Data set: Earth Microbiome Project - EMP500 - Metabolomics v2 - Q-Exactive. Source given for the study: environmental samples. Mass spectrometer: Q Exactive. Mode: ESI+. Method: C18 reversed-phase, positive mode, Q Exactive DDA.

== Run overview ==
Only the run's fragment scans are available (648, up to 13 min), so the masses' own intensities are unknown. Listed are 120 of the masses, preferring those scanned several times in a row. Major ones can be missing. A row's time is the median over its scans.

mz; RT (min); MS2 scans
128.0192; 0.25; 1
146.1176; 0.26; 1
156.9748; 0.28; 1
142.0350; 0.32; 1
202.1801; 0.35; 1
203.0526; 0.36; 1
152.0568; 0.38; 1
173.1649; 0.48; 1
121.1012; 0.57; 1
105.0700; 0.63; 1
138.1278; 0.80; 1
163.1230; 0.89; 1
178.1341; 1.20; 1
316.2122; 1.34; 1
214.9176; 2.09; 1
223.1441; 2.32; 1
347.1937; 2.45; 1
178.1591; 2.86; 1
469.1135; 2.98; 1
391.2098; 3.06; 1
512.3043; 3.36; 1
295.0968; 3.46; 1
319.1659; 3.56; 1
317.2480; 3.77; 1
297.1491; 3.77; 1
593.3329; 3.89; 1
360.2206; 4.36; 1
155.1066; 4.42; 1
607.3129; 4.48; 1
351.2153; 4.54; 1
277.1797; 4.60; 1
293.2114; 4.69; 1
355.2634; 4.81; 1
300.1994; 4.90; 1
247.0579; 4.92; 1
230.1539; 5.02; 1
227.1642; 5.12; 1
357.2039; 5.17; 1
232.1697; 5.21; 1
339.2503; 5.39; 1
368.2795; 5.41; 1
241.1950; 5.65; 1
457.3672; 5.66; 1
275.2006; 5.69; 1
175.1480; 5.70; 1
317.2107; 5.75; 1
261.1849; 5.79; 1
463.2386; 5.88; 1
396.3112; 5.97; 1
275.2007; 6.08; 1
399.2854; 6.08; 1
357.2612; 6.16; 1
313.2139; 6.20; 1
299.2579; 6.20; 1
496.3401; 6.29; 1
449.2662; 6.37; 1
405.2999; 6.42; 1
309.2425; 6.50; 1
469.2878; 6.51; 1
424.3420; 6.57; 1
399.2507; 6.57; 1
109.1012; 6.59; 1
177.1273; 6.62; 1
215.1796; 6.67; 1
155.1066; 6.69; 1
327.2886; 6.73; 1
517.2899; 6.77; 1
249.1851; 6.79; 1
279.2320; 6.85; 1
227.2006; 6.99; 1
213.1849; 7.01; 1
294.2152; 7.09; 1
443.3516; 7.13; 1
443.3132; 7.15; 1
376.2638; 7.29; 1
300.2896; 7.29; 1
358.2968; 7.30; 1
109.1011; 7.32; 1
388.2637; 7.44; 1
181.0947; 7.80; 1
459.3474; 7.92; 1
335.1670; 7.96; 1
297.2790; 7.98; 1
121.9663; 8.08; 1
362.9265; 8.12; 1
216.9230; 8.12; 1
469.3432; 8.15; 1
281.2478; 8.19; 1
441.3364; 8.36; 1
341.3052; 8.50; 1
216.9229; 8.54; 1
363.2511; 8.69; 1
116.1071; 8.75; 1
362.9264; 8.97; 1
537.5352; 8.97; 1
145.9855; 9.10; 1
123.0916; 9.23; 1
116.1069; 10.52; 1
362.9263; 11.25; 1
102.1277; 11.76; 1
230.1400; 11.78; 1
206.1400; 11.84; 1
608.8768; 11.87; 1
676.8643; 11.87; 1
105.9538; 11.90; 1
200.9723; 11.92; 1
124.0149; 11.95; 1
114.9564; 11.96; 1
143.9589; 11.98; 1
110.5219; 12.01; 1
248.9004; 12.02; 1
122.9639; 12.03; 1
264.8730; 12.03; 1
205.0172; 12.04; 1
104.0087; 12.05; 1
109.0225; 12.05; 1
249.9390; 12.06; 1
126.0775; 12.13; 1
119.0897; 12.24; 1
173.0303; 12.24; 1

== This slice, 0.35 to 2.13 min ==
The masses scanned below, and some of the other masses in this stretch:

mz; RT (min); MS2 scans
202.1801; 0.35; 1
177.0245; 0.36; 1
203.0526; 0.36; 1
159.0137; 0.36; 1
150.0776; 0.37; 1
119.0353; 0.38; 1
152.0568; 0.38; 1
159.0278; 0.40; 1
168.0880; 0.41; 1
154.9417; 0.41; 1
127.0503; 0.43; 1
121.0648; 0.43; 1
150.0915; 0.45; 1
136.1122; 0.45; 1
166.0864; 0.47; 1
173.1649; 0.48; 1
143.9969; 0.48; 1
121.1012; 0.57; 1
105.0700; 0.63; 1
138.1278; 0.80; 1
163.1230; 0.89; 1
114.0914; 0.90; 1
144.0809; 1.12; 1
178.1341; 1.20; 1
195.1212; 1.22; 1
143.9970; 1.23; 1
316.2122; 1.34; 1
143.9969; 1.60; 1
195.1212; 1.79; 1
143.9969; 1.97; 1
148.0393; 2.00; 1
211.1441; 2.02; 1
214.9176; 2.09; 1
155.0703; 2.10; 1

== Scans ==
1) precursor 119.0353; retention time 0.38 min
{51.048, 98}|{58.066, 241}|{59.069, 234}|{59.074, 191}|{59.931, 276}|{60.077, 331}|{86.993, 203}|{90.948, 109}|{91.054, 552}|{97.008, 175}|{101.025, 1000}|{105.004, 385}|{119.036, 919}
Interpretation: Ion formula probably C5H3N4+. Another ion of the same compound would help confirm this.

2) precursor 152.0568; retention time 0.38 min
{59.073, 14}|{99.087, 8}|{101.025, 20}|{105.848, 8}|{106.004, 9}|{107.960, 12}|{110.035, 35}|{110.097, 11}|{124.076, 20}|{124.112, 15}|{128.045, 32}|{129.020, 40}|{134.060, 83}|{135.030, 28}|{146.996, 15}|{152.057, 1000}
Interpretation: Ion formula C5H6N5O+; adduct and structure open.

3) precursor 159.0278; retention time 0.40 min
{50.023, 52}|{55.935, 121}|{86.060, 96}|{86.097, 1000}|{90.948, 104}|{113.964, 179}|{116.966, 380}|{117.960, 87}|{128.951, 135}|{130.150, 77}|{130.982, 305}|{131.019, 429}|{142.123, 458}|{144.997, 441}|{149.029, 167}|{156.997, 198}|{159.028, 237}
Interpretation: Ion formula C5H4N4NaO+; adduct and structure open. Another ion of the same compound would help confirm this. Much of the strong signal is not assigned to this ion.

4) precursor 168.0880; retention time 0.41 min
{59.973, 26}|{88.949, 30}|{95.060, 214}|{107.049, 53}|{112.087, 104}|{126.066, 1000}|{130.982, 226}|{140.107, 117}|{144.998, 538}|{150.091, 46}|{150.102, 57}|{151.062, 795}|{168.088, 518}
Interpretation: Ion C6H10N5O+, likely [M+H]+ of C6H9N5O; structure open. Confidence 0.90.
Peak assignments:
  95.060 C5H7N2+ loss of CH3N3O
  112.087 C5H10N3+ loss of CN2O
  126.066 C5H8N3O+ loss of CH2N2
  151.062 C6H7N4O+ loss of NH3
  168.088 C6H10N5O+ precursor
Structure candidates for C6H9N5O [M+H]+, most likely first:
  2-(4-methyl-6-oxo-1H-pyrimidin-2-yl)guanidine, Cc1cc(=O)[nH]c(N=C(N)N)n1: 0.46
  2-Amino-2,3,6,7-tetrahydro-1H-pteridin-4-one, NC1NC(=O)C2=NCCN=C2N1: 0.12
  Cc1cnc(N=C(N)N)[nH]c1=O (in silico): 0.03
  something else: 0.39

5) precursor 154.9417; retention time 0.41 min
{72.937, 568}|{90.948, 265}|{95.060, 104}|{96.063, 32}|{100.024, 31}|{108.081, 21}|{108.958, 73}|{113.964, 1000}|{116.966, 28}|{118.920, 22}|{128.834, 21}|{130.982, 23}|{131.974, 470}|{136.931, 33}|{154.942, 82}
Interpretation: Likely inorganic or metal-containing ion. Confidence 0.80.

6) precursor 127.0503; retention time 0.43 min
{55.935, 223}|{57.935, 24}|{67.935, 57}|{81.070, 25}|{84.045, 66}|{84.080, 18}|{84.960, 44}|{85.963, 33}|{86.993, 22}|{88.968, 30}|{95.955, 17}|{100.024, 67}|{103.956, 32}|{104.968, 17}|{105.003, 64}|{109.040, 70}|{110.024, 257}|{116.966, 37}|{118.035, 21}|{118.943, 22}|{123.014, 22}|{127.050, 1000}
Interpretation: Ion C5H7N2O2+, likely [M+H]+ of C5H6N2O2; structure open.

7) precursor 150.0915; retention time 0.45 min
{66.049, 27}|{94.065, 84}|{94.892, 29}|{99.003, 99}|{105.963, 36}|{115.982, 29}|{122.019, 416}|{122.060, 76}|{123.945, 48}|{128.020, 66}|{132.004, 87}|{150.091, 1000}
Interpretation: Ion formula probably C9H12NO+.

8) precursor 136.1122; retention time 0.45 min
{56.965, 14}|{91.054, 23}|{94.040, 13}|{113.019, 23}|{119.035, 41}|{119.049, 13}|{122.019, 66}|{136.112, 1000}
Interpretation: Ion formula C9H14N+; adduct and structure open.

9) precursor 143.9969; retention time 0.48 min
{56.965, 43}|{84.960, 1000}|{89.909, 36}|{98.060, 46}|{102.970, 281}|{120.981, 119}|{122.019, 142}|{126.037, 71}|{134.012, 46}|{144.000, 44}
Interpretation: Likely inorganic or metal-containing ion. Confidence 0.80.

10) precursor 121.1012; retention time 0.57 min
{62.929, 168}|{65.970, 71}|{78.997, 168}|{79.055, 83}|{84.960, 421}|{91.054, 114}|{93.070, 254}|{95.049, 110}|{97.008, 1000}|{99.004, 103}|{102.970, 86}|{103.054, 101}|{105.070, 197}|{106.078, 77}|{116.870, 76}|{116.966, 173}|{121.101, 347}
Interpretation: Ion formula probably C9H13+. Much of the strong signal is not assigned to this ion.

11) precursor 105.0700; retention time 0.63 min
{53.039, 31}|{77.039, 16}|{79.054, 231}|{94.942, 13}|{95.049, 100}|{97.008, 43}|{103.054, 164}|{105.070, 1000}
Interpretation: Ion formula C8H9+; adduct and structure open.

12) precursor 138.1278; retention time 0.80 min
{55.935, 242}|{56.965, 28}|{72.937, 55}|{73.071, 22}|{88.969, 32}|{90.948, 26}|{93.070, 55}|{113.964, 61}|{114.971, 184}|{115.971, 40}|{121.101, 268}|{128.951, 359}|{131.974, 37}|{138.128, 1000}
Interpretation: Ion formula C9H16N+; adduct and structure open. This scan alone may not settle the call.

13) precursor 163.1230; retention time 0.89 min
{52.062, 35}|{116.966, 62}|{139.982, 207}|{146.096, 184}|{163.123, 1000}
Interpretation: Ion C10H15N2+, likely [M+H]+ of C10H14N2; structure open.

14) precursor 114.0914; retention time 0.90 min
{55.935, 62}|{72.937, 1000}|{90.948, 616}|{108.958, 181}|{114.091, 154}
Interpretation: Ion formula probably C6H12NO+. Much of the strong signal is not assigned to this ion.

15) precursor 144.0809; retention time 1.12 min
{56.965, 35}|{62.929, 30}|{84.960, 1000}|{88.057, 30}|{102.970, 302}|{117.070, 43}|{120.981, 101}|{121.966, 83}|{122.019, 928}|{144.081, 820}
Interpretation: Ion formula C10H10N+; adduct and structure open. This scan alone may not settle the call. Much of the strong signal is not assigned to this ion.

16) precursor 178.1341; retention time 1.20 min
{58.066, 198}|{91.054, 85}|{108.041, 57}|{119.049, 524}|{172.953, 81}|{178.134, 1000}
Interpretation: Ion formula probably C10H16N3+. This scan alone may not settle the call.

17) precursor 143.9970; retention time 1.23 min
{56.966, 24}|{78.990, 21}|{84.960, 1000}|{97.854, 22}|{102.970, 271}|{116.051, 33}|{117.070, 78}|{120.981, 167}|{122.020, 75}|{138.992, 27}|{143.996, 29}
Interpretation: Likely inorganic or metal-containing ion. Confidence 0.80.

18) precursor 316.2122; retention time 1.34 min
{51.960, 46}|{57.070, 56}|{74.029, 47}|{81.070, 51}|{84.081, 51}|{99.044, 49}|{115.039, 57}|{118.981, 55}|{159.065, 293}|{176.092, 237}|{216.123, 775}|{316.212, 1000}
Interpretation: Tentatively COC(=O)CCC(=O)OCCN1C(C)(C)CC(O)CC1(C)C (C16H29NO5, [M+H]+). Confidence 0.64.
Peak assignments:
  57.070 C4H9+
  81.070 C6H9+
  84.081 C5H10N+
  99.044 C5H7O2+
  115.039 C5H7O3+
  159.065 C7H11O4+
  176.092 C7H14NO4+
  216.123 C10H18NO4+
  316.212 C16H30NO5+ precursor
Structure candidates for C16H29NO5 [M+H]+, most likely first:
  COC(=O)CCC(=O)OCCN1C(C)(C)CC(O)CC1(C)C: 0.64
  C=C(CC(=O)OC)OOCCN1C(C)(C)CC(O)CC1(C)C: 0.06
  COC(=O)CCC(=O)OCCN1C(C)(C)CCC(O)C1(C)C: 0.03
  something else: 0.27

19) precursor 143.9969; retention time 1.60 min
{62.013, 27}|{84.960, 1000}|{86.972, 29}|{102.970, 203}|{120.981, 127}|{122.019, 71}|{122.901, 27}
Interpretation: Likely inorganic or metal-containing ion. Confidence 0.80.

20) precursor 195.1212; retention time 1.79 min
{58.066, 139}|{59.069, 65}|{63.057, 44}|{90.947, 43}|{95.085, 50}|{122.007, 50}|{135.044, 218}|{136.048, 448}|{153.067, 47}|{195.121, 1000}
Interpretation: Ion formula probably C11H16NO2+. What was isolated is the M+1 isotope of that ion.

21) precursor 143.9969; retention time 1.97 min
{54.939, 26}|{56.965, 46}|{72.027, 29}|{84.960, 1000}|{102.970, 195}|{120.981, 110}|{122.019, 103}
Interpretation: Likely inorganic or metal-containing ion. Confidence 0.80.

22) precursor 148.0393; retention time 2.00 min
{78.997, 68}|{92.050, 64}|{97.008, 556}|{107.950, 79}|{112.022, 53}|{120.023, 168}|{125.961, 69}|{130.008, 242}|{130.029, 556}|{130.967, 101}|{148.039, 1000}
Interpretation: Ion C8H6NO2+, likely [M+H]+ of C8H5NO2; structure open.

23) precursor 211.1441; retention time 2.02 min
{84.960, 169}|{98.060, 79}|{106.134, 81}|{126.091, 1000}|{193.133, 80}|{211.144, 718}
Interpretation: Tentatively 1-[3-(2-oxopyrrolidin-1-yl)propyl]pyrrolidin-2-one, O=C1CCCN1CCCN1CCCC1=O (C11H18N2O2, [M+H]+). Confidence 0.61.
Peak assignments:
  98.060 C5H8NO+
  126.091 C7H12NO+ loss of C4H7NO
  193.133 C11H17N2O+ loss of H2O
  211.144 C11H19N2O2+ precursor
Structure candidates for C11H18N2O2 [M+H]+, most likely first:
  1-[3-(2-oxopyrrolidin-1-yl)propyl]pyrrolidin-2-one, O=C1CCCN1CCCN1CCCC1=O: 0.61
  something else: 0.39

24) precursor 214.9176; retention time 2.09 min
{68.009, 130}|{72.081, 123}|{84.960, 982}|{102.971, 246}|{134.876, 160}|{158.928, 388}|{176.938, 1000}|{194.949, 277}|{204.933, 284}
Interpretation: Likely inorganic or metal-containing ion. Confidence 0.80.

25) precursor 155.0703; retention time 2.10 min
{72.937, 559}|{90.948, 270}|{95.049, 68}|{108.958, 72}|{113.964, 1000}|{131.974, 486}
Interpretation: Ion formula C8H11O3+; adduct and structure open. Much of the strong signal is not assigned to this ion.

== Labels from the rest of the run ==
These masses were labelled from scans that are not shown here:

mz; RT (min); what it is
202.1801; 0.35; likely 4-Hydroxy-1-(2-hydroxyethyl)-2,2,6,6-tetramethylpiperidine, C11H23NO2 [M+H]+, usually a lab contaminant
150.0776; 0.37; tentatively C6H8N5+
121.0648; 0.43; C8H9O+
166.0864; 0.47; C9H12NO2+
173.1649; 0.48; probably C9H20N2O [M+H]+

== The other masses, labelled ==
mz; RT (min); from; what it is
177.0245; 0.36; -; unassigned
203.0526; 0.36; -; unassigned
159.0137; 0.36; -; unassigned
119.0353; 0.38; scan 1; tentatively C5H3N4+
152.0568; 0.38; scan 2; probably C5H6N5O+
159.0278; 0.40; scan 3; probably C5H4N4NaO+ (the spectrum may be mixed)
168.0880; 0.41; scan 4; probably C6H9N5O [M+H]+
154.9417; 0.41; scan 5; probably an inorganic or metal-containing ion
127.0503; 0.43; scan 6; probably C5H6N2O2 [M+H]+
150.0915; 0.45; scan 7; tentatively C9H12NO+
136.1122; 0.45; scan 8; probably C9H14N+
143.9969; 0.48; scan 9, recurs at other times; probably an inorganic or metal-containing ion (perhaps background, or a peak's tail)
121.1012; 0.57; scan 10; tentatively C9H13+ (the spectrum may be mixed)
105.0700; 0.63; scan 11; probably C8H9+
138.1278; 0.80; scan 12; probably C9H16N+
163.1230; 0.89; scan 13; probably C10H14N2 [M+H]+
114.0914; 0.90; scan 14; tentatively C6H12NO+ (the spectrum may be mixed)
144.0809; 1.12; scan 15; probably C10H10N+ (the spectrum may be mixed)
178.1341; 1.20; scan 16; tentatively C10H16N3+
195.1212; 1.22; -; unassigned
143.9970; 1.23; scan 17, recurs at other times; probably an inorganic or metal-containing ion (perhaps background, or a peak's tail)
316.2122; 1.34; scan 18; tentatively COC(=O)CCC(=O)OCCN1C(C)(C)CC(O)CC1(C)C, C16H29NO5 [M+H]+, usually a lab contaminant
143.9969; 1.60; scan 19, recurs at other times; probably an inorganic or metal-containing ion (perhaps background, or a peak's tail)
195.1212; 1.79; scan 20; perhaps an isotope peak of C11H16NO2+
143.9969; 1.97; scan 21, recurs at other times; probably an inorganic or metal-containing ion (perhaps background, or a peak's tail)
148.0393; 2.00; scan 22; probably C8H5NO2 [M+H]+
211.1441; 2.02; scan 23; tentatively 1-[3-(2-oxopyrrolidin-1-yl)propyl]pyrrolidin-2-one, C11H18N2O2 [M+H]+
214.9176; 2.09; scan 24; probably an inorganic or metal-containing ion
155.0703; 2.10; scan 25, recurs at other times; probably C8H11O3+ (the spectrum may be mixed) (perhaps background, or a peak's tail)